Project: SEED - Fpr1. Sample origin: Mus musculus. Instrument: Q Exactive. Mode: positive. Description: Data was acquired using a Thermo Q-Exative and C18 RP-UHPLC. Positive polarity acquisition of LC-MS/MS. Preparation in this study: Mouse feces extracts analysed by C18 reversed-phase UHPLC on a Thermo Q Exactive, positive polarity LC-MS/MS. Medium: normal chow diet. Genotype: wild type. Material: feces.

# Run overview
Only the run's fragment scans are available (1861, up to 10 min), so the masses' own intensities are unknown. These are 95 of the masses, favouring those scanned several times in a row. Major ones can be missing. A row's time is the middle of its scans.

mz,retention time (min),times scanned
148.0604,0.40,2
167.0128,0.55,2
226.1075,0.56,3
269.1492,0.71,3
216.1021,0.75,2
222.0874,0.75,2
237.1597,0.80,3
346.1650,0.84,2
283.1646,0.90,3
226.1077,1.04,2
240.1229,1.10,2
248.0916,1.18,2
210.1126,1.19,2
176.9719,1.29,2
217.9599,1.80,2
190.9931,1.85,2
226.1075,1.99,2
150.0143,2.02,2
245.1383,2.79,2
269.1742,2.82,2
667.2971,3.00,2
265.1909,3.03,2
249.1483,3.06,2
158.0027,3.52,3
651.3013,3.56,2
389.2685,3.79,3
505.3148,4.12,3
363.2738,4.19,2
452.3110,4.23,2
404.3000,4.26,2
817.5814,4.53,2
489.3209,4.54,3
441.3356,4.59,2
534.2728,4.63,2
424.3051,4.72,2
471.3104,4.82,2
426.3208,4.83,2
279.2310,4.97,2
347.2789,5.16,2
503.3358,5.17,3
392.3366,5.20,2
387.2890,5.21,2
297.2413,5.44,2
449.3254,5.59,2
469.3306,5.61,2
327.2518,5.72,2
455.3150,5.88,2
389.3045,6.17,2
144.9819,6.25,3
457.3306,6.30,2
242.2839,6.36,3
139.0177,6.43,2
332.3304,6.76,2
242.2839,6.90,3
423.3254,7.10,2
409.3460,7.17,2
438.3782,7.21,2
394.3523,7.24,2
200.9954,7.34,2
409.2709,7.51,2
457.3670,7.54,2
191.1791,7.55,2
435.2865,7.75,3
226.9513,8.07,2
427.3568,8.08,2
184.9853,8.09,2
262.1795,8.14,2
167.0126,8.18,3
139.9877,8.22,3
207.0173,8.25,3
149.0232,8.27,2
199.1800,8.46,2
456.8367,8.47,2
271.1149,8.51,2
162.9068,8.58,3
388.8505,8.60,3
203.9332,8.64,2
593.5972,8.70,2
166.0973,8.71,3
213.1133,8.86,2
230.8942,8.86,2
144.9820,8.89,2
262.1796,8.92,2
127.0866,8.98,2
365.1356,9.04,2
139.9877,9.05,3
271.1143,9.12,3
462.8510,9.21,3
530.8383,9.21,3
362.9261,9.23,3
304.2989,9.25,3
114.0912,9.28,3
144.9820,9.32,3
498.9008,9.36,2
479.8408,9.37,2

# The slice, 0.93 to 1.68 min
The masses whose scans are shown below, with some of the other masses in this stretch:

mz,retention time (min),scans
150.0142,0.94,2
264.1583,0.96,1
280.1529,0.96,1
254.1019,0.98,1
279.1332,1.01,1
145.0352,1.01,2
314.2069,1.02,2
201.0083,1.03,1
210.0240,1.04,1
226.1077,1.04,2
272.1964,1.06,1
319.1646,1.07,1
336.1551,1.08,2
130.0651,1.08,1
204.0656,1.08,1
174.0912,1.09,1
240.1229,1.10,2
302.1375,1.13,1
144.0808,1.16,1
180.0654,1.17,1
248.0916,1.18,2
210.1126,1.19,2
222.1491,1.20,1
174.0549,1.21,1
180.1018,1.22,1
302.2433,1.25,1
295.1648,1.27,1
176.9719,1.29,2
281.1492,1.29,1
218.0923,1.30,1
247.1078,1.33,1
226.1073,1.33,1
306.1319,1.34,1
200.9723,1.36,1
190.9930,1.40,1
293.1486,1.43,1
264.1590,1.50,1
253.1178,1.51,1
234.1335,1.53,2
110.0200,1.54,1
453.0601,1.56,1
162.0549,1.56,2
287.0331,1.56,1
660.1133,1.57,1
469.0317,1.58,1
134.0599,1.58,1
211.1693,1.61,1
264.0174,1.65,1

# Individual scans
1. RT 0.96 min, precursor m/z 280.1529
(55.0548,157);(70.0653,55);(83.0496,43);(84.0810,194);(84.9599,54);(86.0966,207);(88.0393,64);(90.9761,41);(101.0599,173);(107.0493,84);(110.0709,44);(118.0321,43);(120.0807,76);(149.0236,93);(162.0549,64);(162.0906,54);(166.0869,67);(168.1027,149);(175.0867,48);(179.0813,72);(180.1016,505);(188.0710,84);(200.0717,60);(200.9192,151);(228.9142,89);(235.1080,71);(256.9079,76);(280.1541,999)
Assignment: Fragments with one fitting formula: 120.0807 C8H10N+, 110.0709 C5H8N3+, 88.0393 C3H6NO2+, 86.0966 C5H12N+, 84.0810 C5H10N+, 83.0496 C5H7O+, 70.0653 C4H8N+, 55.0548 C4H7+. Often a marker: 86.0966 (leucine or isoleucine immonium), 84.0810 (lysine or pipecolate immonium); isomers are possible. Candidate ion formulas, none certain: C15H22NO4+, score 0.16.

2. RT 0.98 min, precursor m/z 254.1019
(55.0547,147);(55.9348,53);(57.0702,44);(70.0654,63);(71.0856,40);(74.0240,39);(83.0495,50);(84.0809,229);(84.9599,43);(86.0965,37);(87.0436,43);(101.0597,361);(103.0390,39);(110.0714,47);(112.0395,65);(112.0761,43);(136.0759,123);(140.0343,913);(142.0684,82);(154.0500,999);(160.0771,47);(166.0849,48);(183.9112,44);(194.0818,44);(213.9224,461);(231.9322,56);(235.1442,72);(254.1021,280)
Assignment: Best ion formula, uncertain: C12H16NO5+. Confidence 0.59.
Peaks: m/z 55.0547 C4H7+ | m/z 57.0702 C4H9+ | m/z 70.0654 C4H8N+ | m/z 83.0495 C5H7O+ | m/z 84.0809 C5H10N+ | m/z 87.0436 C4H7O2+ | m/z 101.0597 C5H9O2+ | m/z 112.0395 C5H6NO2+ | m/z 112.0761 C6H10NO+ | m/z 136.0759 C8H10NO+ | m/z 140.0343 C6H6NO3+ | m/z 154.0500 C7H8NO3+ | m/z 194.0818 C10H12NO3+ | m/z 254.1021 C12H16NO5+ (precursor)

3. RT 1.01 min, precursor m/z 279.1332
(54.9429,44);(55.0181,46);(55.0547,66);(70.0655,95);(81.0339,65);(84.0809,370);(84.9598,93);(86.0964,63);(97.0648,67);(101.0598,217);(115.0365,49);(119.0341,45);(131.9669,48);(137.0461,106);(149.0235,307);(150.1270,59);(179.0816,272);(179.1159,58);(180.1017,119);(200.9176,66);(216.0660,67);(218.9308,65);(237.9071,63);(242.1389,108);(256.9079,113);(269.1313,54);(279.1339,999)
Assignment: Best ion formula, uncertain: C14H19N2O4+. The call may need more than this one scan. Confidence 0.60.
Peaks: m/z 55.0181 C3H3O+ | m/z 55.0547 C4H7+ | m/z 70.0655 C4H8N+ | m/z 81.0339 C5H5O+ | m/z 84.0809 C5H10N+ | m/z 86.0964 C5H12N+ | m/z 97.0648 C6H9O+ | m/z 101.0598 C5H9O2+ | m/z 119.0341 C4H7O4+ | m/z 137.0461 C7H7NO2+• | m/z 149.0235 C8H5O3+ | m/z 150.1270 C10H16N+ | m/z 179.0816 C9H11N2O2+ | m/z 180.1017 C10H14NO2+ | m/z 216.0660 C12H10NO3+ | m/z 279.1339 C14H19N2O4+ (precursor)
Possible structures for C14H18N2O4 [M+H]+ (probability): tyrosyl-proline, NC(Cc1ccc(O)cc1)C(=O)N1CCCC1C(=O)O (46%) | not listed (54%)

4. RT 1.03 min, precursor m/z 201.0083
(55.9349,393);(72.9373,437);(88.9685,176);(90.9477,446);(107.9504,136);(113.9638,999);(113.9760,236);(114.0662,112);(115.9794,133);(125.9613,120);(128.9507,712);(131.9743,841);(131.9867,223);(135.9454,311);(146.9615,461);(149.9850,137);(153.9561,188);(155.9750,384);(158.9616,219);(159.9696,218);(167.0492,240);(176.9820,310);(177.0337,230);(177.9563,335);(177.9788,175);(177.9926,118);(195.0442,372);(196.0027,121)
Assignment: Likely inorganic or metal-containing ion. Confidence 0.80.

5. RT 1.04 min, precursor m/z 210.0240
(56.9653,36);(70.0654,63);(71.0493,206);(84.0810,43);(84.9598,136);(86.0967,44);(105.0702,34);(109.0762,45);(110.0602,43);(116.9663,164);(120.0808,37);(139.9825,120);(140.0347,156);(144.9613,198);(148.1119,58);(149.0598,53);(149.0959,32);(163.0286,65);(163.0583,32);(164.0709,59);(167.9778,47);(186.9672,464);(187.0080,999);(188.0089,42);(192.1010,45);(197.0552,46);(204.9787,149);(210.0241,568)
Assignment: Fragments with one fitting formula: 140.0347 C6H6NO3+.

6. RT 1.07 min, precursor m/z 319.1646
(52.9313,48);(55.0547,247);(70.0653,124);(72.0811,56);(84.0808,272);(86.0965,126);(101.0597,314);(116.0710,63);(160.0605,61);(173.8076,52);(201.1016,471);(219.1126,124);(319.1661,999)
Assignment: Best ion formula, uncertain: C17H23N2O4+. Confidence 0.74.
Peaks: m/z 55.0547 C4H7+ | m/z 70.0653 C4H8N+ | m/z 72.0811 C4H10N+ | m/z 84.0808 C5H10N+ | m/z 86.0965 C5H12N+ | m/z 101.0597 C5H9O2+ | m/z 116.0710 C5H10NO2+ | m/z 160.0605 C6H10NO4+ | m/z 201.1016 C12H13N2O+ | m/z 219.1126 C12H15N2O2+ | m/z 319.1661 C17H23N2O4+ (precursor)

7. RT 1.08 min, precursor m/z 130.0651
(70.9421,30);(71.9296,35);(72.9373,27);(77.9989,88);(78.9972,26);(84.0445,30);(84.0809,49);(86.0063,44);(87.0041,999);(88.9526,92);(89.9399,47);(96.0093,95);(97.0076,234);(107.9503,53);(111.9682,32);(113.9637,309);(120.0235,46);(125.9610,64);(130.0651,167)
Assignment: Best ion formula, uncertain: C9H8N+. May be an in-source fragment. Some main peaks are unassigned, so the spectrum may be mixed.

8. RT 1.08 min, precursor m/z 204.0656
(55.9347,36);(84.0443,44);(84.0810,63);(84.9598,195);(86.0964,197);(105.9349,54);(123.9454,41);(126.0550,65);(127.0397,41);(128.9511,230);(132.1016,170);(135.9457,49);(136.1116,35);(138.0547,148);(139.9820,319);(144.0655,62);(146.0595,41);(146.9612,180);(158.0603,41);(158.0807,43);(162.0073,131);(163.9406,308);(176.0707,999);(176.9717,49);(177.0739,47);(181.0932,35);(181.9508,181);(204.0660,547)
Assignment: Best ion formula, uncertain: C11H10NO3+. The call may need more than this one scan. Some main peaks are unassigned, so the spectrum may be mixed.

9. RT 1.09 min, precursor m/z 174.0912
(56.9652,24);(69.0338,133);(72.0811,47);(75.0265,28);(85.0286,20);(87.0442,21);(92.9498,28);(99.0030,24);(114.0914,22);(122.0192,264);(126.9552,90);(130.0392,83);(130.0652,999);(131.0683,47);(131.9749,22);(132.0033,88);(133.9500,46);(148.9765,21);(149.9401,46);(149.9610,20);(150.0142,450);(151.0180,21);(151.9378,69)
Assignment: Ion C11H12NO+, likely [M+H]+ of C11H11NO; structure open. Confidence 0.89.
Peaks: m/z 69.0338 C4H5O+ | m/z 130.0652 C9H8N+
Possible structures for C11H11NO [M+H]+ (probability): 3-(1H-indol-3-yl)propanal, O=CCCc1c[nH]c2ccccc12 (21%) | not listed (79%)

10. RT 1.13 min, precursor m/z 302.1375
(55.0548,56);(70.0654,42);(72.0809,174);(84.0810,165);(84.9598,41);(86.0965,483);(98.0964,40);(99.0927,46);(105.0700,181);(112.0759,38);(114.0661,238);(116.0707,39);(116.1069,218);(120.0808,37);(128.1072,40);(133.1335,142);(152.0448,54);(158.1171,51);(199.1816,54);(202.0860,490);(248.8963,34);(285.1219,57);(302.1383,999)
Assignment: Best ion formula, uncertain: C17H20NO4+. This ion alone may not settle the call. Confidence 0.54.
Peaks: m/z 55.0548 C4H7+ | m/z 70.0654 C4H8N+ | m/z 72.0809 C4H10N+ | m/z 84.0810 C5H10N+ | m/z 86.0965 C5H12N+ | m/z 98.0964 C6H12N+ | m/z 105.0700 C8H9+ | m/z 112.0759 C6H10NO+ | m/z 116.1069 C6H14NO+ | m/z 120.0808 C8H10N+ | m/z 128.1072 C7H14NO+ | m/z 202.0860 C12H12NO2+ | m/z 302.1383 C17H20NO4+ (precursor)

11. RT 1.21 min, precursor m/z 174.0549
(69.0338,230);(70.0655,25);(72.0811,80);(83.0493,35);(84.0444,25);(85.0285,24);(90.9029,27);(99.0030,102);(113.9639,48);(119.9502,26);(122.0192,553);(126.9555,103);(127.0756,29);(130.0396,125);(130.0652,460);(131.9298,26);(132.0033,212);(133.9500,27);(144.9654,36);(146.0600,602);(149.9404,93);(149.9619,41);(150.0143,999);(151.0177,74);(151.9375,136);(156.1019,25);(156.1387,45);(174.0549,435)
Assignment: Ion C10H8NO2+, likely [M+H]+ of C10H7NO2; structure open. Some main peaks are unassigned, so the spectrum may be mixed.

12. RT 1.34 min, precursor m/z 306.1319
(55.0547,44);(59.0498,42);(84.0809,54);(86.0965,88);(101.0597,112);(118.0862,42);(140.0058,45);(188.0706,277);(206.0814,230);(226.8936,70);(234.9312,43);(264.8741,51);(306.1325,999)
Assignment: Best ion formula, uncertain: C16H20NO5+. A better scan would help confirm this. Confidence 0.63.
Peaks: m/z 55.0547 C4H7+ | m/z 59.0498 C3H7O+ | m/z 84.0809 C5H10N+ | m/z 86.0965 C5H12N+ | m/z 101.0597 C5H9O2+ | m/z 118.0862 C5H12NO2+ | m/z 188.0706 C11H10NO2+ | m/z 206.0814 C11H12NO3+ | m/z 306.1325 C16H20NO5+ (precursor)

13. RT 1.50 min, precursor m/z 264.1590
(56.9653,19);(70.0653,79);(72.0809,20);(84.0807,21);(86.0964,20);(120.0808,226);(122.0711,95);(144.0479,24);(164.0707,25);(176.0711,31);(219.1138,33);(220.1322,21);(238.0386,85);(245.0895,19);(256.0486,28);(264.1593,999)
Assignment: Best ion formula, uncertain: C15H22NO3+. Confidence 0.50.
Peaks: m/z 70.0653 C4H8N+ | m/z 72.0809 C4H10N+ | m/z 84.0807 C5H10N+ | m/z 86.0964 C5H12N+ | m/z 120.0808 C8H10N+ | m/z 164.0707 C9H10NO2+ | m/z 176.0711 C10H10NO2+ | m/z 220.1322 C13H18NO2+ | m/z 264.1593 C15H22NO3+ (precursor)

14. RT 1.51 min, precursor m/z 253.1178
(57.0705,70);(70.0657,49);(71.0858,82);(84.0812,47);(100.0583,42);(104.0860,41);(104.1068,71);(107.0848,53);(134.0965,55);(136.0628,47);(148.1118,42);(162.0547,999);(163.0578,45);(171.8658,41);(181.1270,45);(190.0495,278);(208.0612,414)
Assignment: Ion C12H17N2O4+, likely [M+NH4]+ of C12H13NO4; structure open. Confidence 0.83.
Peaks: m/z 57.0705 C4H9+ | m/z 70.0657 C4H8N+ | m/z 71.0858 C5H11+ | m/z 84.0812 C5H10N+ | m/z 107.0848 C8H11+ | m/z 134.0965 C9H12N+ | m/z 148.1118 C10H14N+ | m/z 162.0547 C9H8NO2+ | m/z 190.0495 C10H8NO3+ | m/z 208.0612 C10H10NO4+

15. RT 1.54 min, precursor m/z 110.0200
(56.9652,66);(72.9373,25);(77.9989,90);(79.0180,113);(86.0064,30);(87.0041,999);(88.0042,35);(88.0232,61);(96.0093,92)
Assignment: Likely inorganic or metal-containing ion. Confidence 0.81.

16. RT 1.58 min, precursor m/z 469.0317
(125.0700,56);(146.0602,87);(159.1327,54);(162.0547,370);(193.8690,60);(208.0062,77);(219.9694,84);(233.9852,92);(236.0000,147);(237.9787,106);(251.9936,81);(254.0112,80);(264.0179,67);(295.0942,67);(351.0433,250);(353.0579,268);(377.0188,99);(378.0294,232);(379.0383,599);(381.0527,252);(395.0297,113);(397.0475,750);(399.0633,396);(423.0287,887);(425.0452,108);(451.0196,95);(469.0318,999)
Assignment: Precursor loses H2O to 451.0196, CH2O2 to 423.0287, C2H2O3 to 395.0297. Candidate ion formulas, none certain: C18H11F2N2O11+, score 0.36; C21H13N2O9S+, score 0.18.

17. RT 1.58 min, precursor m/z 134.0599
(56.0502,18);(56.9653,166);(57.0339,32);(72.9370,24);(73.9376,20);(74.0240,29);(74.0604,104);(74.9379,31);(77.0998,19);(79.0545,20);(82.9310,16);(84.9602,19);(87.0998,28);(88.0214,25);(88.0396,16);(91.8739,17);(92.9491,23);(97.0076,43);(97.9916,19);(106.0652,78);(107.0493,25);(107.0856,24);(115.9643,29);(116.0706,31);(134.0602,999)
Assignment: Best ion formula, uncertain: C8H8NO+.

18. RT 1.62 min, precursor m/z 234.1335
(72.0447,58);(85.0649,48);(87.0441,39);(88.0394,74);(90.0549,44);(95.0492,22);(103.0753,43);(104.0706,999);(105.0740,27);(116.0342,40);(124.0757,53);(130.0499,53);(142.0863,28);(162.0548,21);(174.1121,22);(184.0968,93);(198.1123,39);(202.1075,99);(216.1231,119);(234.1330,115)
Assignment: [M+H]+ of C10H19NO5; best candidate, uncertain: Methyl pantothenate, COC(=O)CCNC(=O)C(O)C(C)(C)CO. Confidence 0.65. Likely class: Carboxylic acids and derivatives.
Peaks: m/z 72.0447 C3H6NO+ | m/z 85.0649 C5H9O+ | m/z 88.0394 C3H6NO2+ | m/z 90.0549 C3H8NO2+ | m/z 103.0753 C5H11O2+ | m/z 104.0706 C4H10NO2+ | m/z 124.0757 C7H10NO+ | m/z 130.0499 C5H8NO3+ | m/z 184.0968 C9H14NO3+ | m/z 202.1075 C9H16NO4+ | m/z 216.1231 C10H18NO4+ | m/z 234.1330 C10H20NO5+ (precursor)
Possible structures for C10H19NO5 [M+H]+ (probability): Methyl pantothenate, COC(=O)CCNC(=O)C(O)C(C)(C)CO (65%) | not listed (35%)

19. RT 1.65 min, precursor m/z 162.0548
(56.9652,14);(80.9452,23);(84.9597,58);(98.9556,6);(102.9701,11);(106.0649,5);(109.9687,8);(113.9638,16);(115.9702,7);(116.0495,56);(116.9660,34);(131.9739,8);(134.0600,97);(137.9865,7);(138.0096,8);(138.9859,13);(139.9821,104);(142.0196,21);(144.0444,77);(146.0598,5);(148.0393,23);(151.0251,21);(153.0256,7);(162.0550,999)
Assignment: Ion C9H8NO2+, likely [M+H]+ of C9H7NO2; structure open.

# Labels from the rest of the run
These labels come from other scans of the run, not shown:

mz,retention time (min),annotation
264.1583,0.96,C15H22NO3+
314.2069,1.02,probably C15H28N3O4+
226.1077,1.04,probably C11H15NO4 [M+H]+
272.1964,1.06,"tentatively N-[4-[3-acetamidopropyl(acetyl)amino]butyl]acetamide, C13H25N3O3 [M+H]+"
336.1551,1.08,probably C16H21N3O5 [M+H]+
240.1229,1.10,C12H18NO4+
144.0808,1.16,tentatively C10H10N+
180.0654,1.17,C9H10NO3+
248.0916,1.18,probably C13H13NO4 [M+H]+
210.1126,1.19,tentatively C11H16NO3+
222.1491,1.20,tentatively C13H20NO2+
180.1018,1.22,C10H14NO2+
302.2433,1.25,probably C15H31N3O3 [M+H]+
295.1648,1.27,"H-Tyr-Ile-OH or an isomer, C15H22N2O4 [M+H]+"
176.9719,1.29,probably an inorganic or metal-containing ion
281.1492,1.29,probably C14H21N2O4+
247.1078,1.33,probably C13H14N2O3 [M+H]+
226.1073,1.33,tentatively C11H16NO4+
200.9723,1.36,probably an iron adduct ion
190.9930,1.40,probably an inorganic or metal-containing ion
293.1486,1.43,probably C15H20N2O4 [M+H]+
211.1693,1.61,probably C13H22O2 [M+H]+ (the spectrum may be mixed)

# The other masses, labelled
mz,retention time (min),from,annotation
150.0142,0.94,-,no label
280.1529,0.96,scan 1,no label
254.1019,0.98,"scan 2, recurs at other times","tentatively C12H16NO5+ (perhaps background, or a peak's tail)"
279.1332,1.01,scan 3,tentatively C14H19N2O4+
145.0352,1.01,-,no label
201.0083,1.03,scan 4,probably an inorganic or metal-containing ion
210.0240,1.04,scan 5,no label
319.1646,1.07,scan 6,tentatively C17H23N2O4+
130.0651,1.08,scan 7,tentatively C9H8N+ (the spectrum may be mixed)
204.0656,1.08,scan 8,tentatively C11H10NO3+ (the spectrum may be mixed)
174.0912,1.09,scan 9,probably C11H11NO [M+H]+
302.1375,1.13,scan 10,tentatively C17H20NO4+
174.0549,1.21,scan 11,probably C10H7NO2 [M+H]+ (the spectrum may be mixed)
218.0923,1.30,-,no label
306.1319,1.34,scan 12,tentatively C16H20NO5+
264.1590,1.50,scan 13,tentatively C15H22NO3+
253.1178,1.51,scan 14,probably C12H13NO4 [M+NH4]+
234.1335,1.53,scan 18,"tentatively Methyl pantothenate, C10H19NO5 [M+H]+"
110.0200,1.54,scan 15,probably an inorganic or metal-containing ion
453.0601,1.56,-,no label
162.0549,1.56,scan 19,probably C9H7NO2 [M+H]+
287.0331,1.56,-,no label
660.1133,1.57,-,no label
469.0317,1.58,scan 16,no label
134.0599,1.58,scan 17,tentatively C8H8NO+
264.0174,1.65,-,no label